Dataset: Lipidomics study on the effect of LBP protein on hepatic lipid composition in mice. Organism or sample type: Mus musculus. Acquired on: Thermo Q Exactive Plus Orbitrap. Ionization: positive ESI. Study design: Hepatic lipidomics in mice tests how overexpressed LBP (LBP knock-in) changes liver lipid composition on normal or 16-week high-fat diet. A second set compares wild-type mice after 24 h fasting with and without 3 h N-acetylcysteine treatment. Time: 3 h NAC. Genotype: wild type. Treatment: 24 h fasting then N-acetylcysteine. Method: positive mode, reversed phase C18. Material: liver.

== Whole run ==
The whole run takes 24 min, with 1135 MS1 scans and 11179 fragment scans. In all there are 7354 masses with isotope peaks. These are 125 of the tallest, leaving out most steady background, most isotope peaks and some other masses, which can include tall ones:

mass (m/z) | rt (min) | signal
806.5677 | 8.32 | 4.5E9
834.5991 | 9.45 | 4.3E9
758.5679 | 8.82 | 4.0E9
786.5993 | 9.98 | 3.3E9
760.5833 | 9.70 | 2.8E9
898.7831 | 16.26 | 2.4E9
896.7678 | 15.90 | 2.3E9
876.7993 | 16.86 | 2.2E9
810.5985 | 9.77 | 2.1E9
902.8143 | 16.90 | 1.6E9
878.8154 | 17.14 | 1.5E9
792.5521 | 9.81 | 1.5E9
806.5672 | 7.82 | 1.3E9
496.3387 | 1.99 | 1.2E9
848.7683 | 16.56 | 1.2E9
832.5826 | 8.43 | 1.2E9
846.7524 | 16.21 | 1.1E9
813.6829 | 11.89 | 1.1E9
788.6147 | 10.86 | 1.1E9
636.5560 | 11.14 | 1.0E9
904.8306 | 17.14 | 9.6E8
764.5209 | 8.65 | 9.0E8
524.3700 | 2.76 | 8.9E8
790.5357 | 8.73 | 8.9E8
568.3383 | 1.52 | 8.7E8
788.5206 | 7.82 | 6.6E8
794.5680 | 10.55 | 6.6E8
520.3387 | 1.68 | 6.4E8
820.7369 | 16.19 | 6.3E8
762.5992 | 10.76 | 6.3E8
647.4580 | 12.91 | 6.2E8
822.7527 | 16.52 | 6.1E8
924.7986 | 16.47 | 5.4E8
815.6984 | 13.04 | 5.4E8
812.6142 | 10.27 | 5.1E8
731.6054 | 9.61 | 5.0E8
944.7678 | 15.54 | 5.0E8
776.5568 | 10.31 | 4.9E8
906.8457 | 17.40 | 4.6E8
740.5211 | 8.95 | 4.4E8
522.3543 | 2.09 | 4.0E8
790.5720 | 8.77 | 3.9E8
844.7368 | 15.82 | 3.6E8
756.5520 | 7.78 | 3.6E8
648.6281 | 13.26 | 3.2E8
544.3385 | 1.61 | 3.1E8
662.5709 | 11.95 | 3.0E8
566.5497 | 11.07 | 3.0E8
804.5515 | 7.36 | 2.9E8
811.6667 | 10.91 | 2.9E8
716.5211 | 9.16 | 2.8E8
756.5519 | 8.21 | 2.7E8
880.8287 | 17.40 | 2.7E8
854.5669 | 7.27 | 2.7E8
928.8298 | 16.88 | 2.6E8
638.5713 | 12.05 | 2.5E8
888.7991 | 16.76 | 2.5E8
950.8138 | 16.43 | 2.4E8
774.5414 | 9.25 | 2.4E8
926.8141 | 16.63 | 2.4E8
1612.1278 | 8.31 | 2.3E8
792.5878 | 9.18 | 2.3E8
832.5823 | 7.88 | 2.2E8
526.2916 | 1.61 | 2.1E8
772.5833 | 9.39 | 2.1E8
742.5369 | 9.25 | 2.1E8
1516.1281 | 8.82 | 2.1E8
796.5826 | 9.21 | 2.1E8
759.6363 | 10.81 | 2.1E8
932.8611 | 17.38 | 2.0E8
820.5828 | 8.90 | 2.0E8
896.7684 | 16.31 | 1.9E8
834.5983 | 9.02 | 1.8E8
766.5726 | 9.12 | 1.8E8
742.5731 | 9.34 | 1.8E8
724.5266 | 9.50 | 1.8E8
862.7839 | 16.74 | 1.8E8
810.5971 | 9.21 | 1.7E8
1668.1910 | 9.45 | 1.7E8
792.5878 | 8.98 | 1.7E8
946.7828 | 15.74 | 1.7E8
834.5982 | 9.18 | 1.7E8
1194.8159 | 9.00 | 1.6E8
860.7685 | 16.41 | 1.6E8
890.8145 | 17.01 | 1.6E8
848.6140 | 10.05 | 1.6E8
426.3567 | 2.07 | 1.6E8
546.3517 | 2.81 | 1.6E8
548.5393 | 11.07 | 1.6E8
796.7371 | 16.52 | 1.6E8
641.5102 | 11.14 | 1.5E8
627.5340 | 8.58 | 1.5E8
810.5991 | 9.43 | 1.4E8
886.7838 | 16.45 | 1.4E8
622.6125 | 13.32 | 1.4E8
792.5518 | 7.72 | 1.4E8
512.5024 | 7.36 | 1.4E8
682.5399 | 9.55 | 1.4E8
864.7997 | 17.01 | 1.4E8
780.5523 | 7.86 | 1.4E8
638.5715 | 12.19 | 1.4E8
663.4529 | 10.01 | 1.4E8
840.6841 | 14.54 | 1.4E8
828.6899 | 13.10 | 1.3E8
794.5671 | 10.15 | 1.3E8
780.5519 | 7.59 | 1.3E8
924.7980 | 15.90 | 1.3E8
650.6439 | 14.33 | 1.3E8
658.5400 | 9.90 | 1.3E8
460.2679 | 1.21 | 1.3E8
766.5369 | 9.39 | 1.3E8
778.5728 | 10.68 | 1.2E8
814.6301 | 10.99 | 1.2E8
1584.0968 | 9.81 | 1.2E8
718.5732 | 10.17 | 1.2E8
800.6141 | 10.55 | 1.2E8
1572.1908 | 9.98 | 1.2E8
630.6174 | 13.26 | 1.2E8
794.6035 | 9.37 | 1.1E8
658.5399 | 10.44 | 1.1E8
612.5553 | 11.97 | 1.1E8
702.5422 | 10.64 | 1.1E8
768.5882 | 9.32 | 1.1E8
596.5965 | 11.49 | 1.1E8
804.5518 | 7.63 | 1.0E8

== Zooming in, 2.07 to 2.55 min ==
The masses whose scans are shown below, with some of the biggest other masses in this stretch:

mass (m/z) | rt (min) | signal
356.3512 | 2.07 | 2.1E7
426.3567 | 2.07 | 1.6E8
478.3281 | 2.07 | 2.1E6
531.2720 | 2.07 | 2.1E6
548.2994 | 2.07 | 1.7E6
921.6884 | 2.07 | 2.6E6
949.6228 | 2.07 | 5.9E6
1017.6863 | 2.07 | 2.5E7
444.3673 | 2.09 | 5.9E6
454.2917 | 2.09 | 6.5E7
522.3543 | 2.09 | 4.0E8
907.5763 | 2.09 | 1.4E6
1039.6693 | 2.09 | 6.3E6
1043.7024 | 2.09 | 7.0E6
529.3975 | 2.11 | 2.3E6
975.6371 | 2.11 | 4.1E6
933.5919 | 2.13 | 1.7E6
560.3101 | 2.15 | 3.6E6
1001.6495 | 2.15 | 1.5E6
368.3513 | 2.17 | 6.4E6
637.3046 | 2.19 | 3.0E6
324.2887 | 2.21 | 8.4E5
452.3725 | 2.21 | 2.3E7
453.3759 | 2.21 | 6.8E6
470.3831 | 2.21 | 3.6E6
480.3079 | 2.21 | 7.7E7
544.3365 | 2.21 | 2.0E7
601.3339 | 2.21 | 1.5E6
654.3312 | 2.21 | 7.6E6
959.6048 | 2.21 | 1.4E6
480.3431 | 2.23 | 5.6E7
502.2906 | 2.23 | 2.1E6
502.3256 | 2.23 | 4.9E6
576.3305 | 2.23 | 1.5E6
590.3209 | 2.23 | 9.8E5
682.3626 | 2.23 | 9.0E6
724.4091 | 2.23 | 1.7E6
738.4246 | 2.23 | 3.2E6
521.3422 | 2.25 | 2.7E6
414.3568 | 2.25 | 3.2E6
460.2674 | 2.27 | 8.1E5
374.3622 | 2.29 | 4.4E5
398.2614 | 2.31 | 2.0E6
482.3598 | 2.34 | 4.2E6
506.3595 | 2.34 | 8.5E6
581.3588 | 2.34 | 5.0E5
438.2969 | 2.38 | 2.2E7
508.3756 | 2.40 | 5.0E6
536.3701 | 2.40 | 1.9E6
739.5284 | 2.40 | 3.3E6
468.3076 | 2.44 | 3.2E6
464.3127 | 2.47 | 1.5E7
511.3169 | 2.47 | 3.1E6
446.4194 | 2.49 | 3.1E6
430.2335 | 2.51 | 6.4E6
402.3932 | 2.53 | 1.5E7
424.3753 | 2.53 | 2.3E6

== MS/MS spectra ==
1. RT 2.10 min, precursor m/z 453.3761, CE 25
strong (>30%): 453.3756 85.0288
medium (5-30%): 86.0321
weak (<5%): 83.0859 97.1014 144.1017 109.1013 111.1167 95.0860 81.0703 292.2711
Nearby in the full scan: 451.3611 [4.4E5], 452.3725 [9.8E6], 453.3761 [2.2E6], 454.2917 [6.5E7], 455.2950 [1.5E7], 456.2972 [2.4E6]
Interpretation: Composition C27H50NO4+; not identified further. The selected precursor is its M+1 isotope peak. Confidence 0.95.

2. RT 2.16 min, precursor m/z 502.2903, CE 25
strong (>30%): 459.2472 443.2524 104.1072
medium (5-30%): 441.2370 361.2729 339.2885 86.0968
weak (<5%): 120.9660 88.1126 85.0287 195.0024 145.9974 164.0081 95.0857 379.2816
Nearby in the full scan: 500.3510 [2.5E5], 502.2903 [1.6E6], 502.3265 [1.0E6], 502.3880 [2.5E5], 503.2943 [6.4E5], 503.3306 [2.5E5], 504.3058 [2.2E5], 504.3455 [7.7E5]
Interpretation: Mass differences fit C2H8NO4P to 361.2729. Probably LPE 18:1, C23H46NO7P, as [M+Na]+. Confidence 0.86.

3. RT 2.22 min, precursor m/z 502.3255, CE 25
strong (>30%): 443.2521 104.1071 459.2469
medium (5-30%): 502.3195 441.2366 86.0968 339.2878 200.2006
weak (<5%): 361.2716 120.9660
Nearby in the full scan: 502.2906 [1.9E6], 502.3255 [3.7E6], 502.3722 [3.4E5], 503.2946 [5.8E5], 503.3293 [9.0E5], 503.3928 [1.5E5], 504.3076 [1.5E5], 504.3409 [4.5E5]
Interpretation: Probably LPC O-16:1, C24H50NO6P, as [M+Na]+. Confidence 0.82.

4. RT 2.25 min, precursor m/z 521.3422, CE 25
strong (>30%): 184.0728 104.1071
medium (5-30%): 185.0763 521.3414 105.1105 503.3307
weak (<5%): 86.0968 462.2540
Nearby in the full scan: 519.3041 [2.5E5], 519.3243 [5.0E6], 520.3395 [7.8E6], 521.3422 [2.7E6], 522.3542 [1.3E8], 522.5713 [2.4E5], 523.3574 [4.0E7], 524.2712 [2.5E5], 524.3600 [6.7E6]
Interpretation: A weak lead: LPC 18:2, C26H50NO7P, [M+H]+. The selected precursor is its M+1 isotope peak. Confidence 0.69.

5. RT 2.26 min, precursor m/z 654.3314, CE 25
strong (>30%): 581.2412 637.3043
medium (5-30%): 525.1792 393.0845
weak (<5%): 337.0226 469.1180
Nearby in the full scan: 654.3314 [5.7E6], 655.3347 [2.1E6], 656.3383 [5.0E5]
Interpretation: Fragment formulas: 637.3043 C33H51O8P2+, 581.2412 C29H43O8P2+. Tentatively CC(C)(C)c1ccc(OP2(=O)OCC3(CO2)COP(=O)(Oc2ccc(C(C)(C)C)cc2C(C)(C)C)OC3)c(C(C)(C)C)c1 (C33H50O8P2, [M+NH4]+). Confidence 0.63.
Chance of each structure for C33H50O8P2 [M+NH4]+: 0.63 CC(C)(C)c1ccc(OP2(=O)OCC3(CO2)COP(=O)(Oc2ccc(C(C)(C)C)cc2C(C)(C)C)OC3)c(C(C)(C)C)c1 | 0.37 none of these

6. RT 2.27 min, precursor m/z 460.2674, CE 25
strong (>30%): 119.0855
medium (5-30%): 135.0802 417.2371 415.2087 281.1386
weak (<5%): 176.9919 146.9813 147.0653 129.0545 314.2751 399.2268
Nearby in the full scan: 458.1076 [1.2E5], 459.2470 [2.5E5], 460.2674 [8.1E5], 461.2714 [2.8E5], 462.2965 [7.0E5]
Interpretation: Low-mass fragments fit 119.0855 C9H11+. No confident formula. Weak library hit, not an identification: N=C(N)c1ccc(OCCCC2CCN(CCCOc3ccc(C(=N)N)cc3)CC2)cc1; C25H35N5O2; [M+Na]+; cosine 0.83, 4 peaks.

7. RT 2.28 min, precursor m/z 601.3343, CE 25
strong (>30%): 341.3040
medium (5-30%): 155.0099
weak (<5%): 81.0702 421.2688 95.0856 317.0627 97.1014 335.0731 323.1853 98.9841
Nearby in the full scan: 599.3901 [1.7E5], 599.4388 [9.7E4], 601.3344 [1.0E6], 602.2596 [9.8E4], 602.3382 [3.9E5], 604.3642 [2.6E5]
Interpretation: Composition C27H54O12P+; not identified further.

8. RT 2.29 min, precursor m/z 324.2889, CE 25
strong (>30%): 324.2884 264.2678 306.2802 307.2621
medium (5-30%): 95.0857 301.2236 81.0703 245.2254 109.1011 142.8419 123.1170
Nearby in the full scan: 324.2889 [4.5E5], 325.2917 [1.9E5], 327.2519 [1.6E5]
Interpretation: Mass differences fit H2O to 306.2802. Composition C20H38NO2+; not identified further.

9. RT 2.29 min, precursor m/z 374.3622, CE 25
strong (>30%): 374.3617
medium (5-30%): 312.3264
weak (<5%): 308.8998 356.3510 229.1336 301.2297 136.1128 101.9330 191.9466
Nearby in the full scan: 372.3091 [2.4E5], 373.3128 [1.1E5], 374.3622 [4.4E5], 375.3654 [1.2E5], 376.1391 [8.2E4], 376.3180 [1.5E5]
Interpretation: Best ion formula, uncertain: C22H48NO3+. This ion alone may not settle the call. Confidence 0.55.

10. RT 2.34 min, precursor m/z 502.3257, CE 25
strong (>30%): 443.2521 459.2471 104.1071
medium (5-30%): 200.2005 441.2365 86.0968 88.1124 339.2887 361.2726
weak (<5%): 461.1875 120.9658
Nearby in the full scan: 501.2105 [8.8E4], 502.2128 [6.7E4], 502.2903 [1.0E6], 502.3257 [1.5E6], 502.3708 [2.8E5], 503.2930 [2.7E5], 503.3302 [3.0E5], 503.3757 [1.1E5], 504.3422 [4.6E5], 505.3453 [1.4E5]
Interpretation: Probably LPC O-16:1, C24H50NO6P, as [M+Na]+. Confidence 0.81.

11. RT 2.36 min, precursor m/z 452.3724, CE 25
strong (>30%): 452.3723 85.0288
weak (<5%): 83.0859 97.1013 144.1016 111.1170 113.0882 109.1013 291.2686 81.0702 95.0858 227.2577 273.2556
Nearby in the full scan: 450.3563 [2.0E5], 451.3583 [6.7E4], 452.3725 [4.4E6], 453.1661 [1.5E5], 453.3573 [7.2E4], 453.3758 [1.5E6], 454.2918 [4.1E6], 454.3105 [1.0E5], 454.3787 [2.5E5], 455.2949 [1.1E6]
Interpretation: Composition C27H50NO4+; not identified further. Confidence 1.00.

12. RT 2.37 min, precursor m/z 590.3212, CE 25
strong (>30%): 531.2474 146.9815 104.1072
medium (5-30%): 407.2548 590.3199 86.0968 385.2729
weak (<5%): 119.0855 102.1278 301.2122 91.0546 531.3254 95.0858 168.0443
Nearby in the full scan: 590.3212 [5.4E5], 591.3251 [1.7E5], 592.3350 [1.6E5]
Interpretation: A weak lead: LPC 22:6, C30H50NO7P, [M+Na]+. Confidence 0.62.

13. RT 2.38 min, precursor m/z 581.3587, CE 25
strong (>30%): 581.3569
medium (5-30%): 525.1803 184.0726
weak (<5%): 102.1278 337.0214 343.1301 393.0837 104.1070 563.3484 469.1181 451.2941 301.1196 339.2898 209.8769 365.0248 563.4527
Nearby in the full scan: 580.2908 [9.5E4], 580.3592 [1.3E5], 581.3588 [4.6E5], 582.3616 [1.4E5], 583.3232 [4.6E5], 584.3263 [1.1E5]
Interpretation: Low-mass fragments fit 104.1070 C5H14NO+, 102.1278 C6H16N+. Possible markers: 104.1070 (choline). No confident formula. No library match.

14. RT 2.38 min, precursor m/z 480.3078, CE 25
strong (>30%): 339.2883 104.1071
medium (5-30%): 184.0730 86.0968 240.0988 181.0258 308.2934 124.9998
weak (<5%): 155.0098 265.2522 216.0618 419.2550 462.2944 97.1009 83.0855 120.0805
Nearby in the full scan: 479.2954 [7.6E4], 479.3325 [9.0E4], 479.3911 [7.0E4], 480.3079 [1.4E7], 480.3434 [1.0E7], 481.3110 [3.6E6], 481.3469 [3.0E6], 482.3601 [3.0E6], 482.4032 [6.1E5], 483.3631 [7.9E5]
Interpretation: This mass peaks at the same time as that of scan 2, and together they fit one molecule, C23H46NO7P, as [M+Na]+ there and [M+H]+ here. So this ion is probably C23H47NO7P+.

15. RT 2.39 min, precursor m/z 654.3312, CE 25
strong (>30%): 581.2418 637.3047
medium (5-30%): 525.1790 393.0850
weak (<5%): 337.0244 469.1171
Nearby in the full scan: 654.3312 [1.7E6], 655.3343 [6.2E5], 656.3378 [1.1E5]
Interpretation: Tentatively CC(C)(C)c1ccc(OP2(=O)OCC3(CO2)COP(=O)(Oc2ccc(C(C)(C)C)cc2C(C)(C)C)OC3)c(C(C)(C)C)c1 (C33H50O8P2, [M+NH4]+). Confidence 0.62.
Chance of each structure for C33H50O8P2 [M+NH4]+: 0.62 CC(C)(C)c1ccc(OP2(=O)OCC3(CO2)COP(=O)(Oc2ccc(C(C)(C)C)cc2C(C)(C)C)OC3)c(C(C)(C)C)c1 | 0.38 none of these

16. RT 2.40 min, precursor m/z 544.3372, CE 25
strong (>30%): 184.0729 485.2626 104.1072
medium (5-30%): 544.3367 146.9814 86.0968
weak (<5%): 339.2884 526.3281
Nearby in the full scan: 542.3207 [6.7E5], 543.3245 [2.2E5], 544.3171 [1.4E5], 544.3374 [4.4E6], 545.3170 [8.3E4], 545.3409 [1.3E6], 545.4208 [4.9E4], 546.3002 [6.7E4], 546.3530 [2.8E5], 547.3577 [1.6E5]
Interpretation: Assigned ions: 485.2626 C23H43NaO7P+, 146.9814 C2H5NaO4P+, 104.1072 C5H14NO+, 86.0968 C5H12N+. Composition C26H52NNaO7P+; not identified further. Confidence 1.00. Class: Glycerophospholipids.

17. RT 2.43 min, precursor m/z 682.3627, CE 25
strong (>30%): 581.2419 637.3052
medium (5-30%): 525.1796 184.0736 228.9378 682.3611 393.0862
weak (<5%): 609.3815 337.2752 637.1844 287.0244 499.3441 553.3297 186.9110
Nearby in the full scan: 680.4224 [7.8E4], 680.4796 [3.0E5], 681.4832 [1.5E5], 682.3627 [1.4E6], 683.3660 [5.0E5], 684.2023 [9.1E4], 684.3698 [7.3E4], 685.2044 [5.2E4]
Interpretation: Tentative formulas, best first: C44H48N3O4+ 0.12. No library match.

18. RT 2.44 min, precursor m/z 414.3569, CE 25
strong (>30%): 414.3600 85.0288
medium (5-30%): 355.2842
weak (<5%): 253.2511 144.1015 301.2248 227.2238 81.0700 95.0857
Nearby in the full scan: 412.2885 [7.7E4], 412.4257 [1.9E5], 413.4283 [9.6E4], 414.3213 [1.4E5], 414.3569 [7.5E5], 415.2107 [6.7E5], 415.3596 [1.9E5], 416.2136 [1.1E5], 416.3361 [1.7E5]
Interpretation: acylcarnitine; CAR 17:0; C24H47NO4; [M+H]+.

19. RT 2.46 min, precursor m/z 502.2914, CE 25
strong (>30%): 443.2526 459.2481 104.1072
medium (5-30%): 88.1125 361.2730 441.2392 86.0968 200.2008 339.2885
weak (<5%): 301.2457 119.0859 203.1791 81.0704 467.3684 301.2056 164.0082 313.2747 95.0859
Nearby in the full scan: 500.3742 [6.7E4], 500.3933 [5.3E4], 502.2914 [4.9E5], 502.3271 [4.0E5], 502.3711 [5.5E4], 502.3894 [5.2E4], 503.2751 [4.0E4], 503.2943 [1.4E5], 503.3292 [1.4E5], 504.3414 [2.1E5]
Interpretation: Probably LPE 18:1, C23H46NO7P, as [M+Na]+. Confidence 0.84. The spectrum may be mixed.

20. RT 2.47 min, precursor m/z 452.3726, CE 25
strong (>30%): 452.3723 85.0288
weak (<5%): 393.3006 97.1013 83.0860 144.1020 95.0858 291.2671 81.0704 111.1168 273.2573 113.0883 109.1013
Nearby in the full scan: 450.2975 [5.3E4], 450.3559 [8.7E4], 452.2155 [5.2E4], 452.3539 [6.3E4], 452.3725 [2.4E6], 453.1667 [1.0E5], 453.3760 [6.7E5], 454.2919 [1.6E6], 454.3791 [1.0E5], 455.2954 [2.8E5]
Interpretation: acylcarnitine; CAR 20:2; C27H49NO4; [M+H]+. Double-bond position and branching are not determined.

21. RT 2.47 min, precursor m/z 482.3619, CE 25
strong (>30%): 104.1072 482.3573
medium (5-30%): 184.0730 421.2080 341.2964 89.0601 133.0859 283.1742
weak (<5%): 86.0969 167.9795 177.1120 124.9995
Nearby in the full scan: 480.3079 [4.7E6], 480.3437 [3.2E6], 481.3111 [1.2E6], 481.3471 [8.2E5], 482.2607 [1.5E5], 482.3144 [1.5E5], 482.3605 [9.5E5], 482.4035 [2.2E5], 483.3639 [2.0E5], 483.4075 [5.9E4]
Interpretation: Low-mass fragments fit 104.1072 C5H14NO+, 89.0601 C4H9O2+. Possible markers: 104.1072 (choline). No confident formula. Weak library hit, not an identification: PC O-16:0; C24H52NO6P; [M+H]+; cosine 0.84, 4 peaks.

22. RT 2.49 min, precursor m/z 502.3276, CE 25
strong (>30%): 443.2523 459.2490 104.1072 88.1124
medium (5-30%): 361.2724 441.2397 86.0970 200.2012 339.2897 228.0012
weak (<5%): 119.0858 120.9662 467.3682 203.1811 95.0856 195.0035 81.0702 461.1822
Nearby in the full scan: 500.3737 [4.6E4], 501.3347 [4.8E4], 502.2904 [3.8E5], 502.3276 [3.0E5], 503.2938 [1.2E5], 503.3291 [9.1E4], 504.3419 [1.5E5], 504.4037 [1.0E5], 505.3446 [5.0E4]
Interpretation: Probably LPC O-16:1, C24H50NO6P, as [M+Na]+. Confidence 0.79. The spectrum may be mixed.

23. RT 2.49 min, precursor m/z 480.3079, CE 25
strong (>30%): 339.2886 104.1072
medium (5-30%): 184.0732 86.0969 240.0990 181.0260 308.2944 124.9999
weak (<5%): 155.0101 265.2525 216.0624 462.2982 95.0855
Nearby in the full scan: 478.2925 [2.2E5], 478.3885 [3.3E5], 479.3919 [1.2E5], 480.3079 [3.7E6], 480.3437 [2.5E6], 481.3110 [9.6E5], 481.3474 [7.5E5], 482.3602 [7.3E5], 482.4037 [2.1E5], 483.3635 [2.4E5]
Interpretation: This mass peaks at the same time as that of scan 2, and together they fit one molecule, C23H46NO7P, as [M+Na]+ there and [M+H]+ here. That would make the ion C23H47NO7P+.

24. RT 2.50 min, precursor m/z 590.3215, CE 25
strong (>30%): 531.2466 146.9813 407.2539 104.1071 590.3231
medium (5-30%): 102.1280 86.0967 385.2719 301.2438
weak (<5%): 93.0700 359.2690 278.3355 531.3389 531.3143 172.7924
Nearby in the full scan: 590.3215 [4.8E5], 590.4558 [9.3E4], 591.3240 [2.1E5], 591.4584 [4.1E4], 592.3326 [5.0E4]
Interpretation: Peaks explained: 407.2539 C18H41NaO6P+, 146.9813 C2H5NaO4P+, 104.1071 C5H14NO+, 102.1280 C6H16N+, 86.0967 C5H12N+. Composition C30H50NNaO7P+; not identified further. Confidence 0.97. Class: Glycerophospholipids.

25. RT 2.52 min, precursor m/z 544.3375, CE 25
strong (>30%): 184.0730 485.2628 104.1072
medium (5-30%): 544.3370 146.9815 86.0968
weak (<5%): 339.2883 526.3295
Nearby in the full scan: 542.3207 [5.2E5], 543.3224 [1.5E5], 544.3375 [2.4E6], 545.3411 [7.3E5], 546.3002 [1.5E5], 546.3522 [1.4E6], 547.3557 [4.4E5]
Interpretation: Assigned ions: 485.2628 C23H43NaO7P+, 146.9815 C2H5NaO4P+, 104.1072 C5H14NO+, 86.0968 C5H12N+. Composition C26H52NNaO7P+; not identified further. Confidence 1.00. Class: Glycerophospholipids.

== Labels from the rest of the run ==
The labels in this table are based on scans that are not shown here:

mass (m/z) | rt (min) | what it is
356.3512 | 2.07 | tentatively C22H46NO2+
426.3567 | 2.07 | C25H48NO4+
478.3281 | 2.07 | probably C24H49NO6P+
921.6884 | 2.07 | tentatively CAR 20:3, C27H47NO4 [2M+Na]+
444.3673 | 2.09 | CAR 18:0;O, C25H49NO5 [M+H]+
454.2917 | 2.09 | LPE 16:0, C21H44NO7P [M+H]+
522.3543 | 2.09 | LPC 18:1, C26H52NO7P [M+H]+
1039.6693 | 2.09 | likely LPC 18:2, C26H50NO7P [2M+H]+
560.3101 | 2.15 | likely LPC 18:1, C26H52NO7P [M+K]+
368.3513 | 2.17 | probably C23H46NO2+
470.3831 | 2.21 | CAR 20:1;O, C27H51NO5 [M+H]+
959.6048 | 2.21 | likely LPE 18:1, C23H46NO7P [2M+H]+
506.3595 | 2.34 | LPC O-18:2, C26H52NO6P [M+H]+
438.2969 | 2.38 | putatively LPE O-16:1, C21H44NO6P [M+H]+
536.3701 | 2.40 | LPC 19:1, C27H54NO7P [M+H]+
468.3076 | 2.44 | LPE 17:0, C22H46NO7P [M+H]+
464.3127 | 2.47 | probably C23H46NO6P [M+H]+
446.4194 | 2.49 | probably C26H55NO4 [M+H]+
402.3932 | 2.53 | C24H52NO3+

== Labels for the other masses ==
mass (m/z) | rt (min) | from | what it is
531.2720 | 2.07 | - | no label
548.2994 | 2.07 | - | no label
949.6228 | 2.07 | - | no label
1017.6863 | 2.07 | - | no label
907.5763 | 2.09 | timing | probably [2M+H]+ of the molecule that gives 454.2917 (LPE 16:0)
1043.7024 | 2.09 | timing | probably [2M+H]+ of the molecule that gives 522.3543 (LPC 18:1)
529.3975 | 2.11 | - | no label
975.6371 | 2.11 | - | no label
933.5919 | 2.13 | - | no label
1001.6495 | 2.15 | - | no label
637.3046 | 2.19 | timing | probably [M+H]+ of the molecule that gives 654.3312 (C33H50O8P2), usually a lab contaminant
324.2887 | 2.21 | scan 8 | probably C20H38NO2+
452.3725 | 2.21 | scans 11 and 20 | CAR 20:2, C27H49NO4 [M+H]+
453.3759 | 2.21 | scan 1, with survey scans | probably an isotope peak of 452.3725
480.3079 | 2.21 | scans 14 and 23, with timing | probably [M+H]+ of the molecule that gives 502.2906 (likely LPE 18:1)
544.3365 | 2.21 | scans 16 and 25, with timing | probably [M+Na]+ of the molecule that gives 560.3101 (likely LPC 18:1)
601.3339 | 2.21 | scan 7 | probably C27H54O12P+
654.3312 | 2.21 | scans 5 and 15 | tentatively CC(C)(C)c1ccc(OP2(=O)OCC3(CO2)COP(=O)(Oc2ccc(C(C)(C)C)cc2C(C)(C)C)OC3)c(C(C)(C)C)c1, C33H50O8P2 [M+NH4]+, usually a lab contaminant
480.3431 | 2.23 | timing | probably [M+H]+ of the molecule that gives 502.3256 (likely LPC O-16:1)
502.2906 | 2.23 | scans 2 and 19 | likely LPE 18:1, C23H46NO7P [M+Na]+
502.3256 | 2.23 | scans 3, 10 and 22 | likely LPC O-16:1, C24H50NO6P [M+Na]+
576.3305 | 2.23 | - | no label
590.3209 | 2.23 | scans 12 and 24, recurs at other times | tentatively LPC 22:6, C30H50NO7P [M+Na]+ (perhaps background, or a peak's tail)
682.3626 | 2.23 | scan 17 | no label
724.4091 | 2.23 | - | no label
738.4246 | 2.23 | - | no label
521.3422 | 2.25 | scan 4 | perhaps an isotope peak of C26H51NO7P+
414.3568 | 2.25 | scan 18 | CAR 17:0, C24H47NO4 [M+H]+
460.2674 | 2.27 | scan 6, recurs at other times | no label (perhaps background, or a peak's tail)
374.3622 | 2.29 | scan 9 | tentatively C22H48NO3+
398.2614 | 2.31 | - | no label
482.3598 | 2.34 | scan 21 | no label
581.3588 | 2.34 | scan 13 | no label
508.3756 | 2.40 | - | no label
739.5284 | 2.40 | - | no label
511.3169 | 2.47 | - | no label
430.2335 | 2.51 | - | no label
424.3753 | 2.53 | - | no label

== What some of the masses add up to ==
- At 2.09 min, 2 masses probably come from one molecule, LPC 18:1 (C26H52NO7P): 522.3543 [M+H]+ and 1043.7024 [2M+H]+.
- At 2.09 min, 2 masses probably come from one molecule, LPE 16:0 (C21H44NO7P): 454.2917 [M+H]+ and 907.5763 [2M+H]+.
- At 2.15 min, 2 masses probably come from one molecule, likely LPC 18:1 (C26H52NO7P): 560.3101 [M+K]+ and 544.3365 [M+Na]+.
- At 2.21 min, 2 masses probably come from one molecule, tentatively CC(C)(C)c1ccc(OP2(=O)OCC3(CO2)COP(=O)(Oc2ccc(C(C)(C)C)cc2C(C)(C)C)OC3)c(C(C)(C)C)c1 (C33H50O8P2), usually a lab contaminant: 654.3312 [M+NH4]+ and 637.3046 [M+H]+.
- At 2.23 min, 2 masses probably come from one molecule, likely LPC O-16:1 (C24H50NO6P): 502.3256 [M+Na]+ and 480.3431 [M+H]+.
- At 2.23 min, 2 masses probably come from one molecule, likely LPE 18:1 (C23H46NO7P): 502.2906 [M+Na]+ and 480.3079 [M+H]+.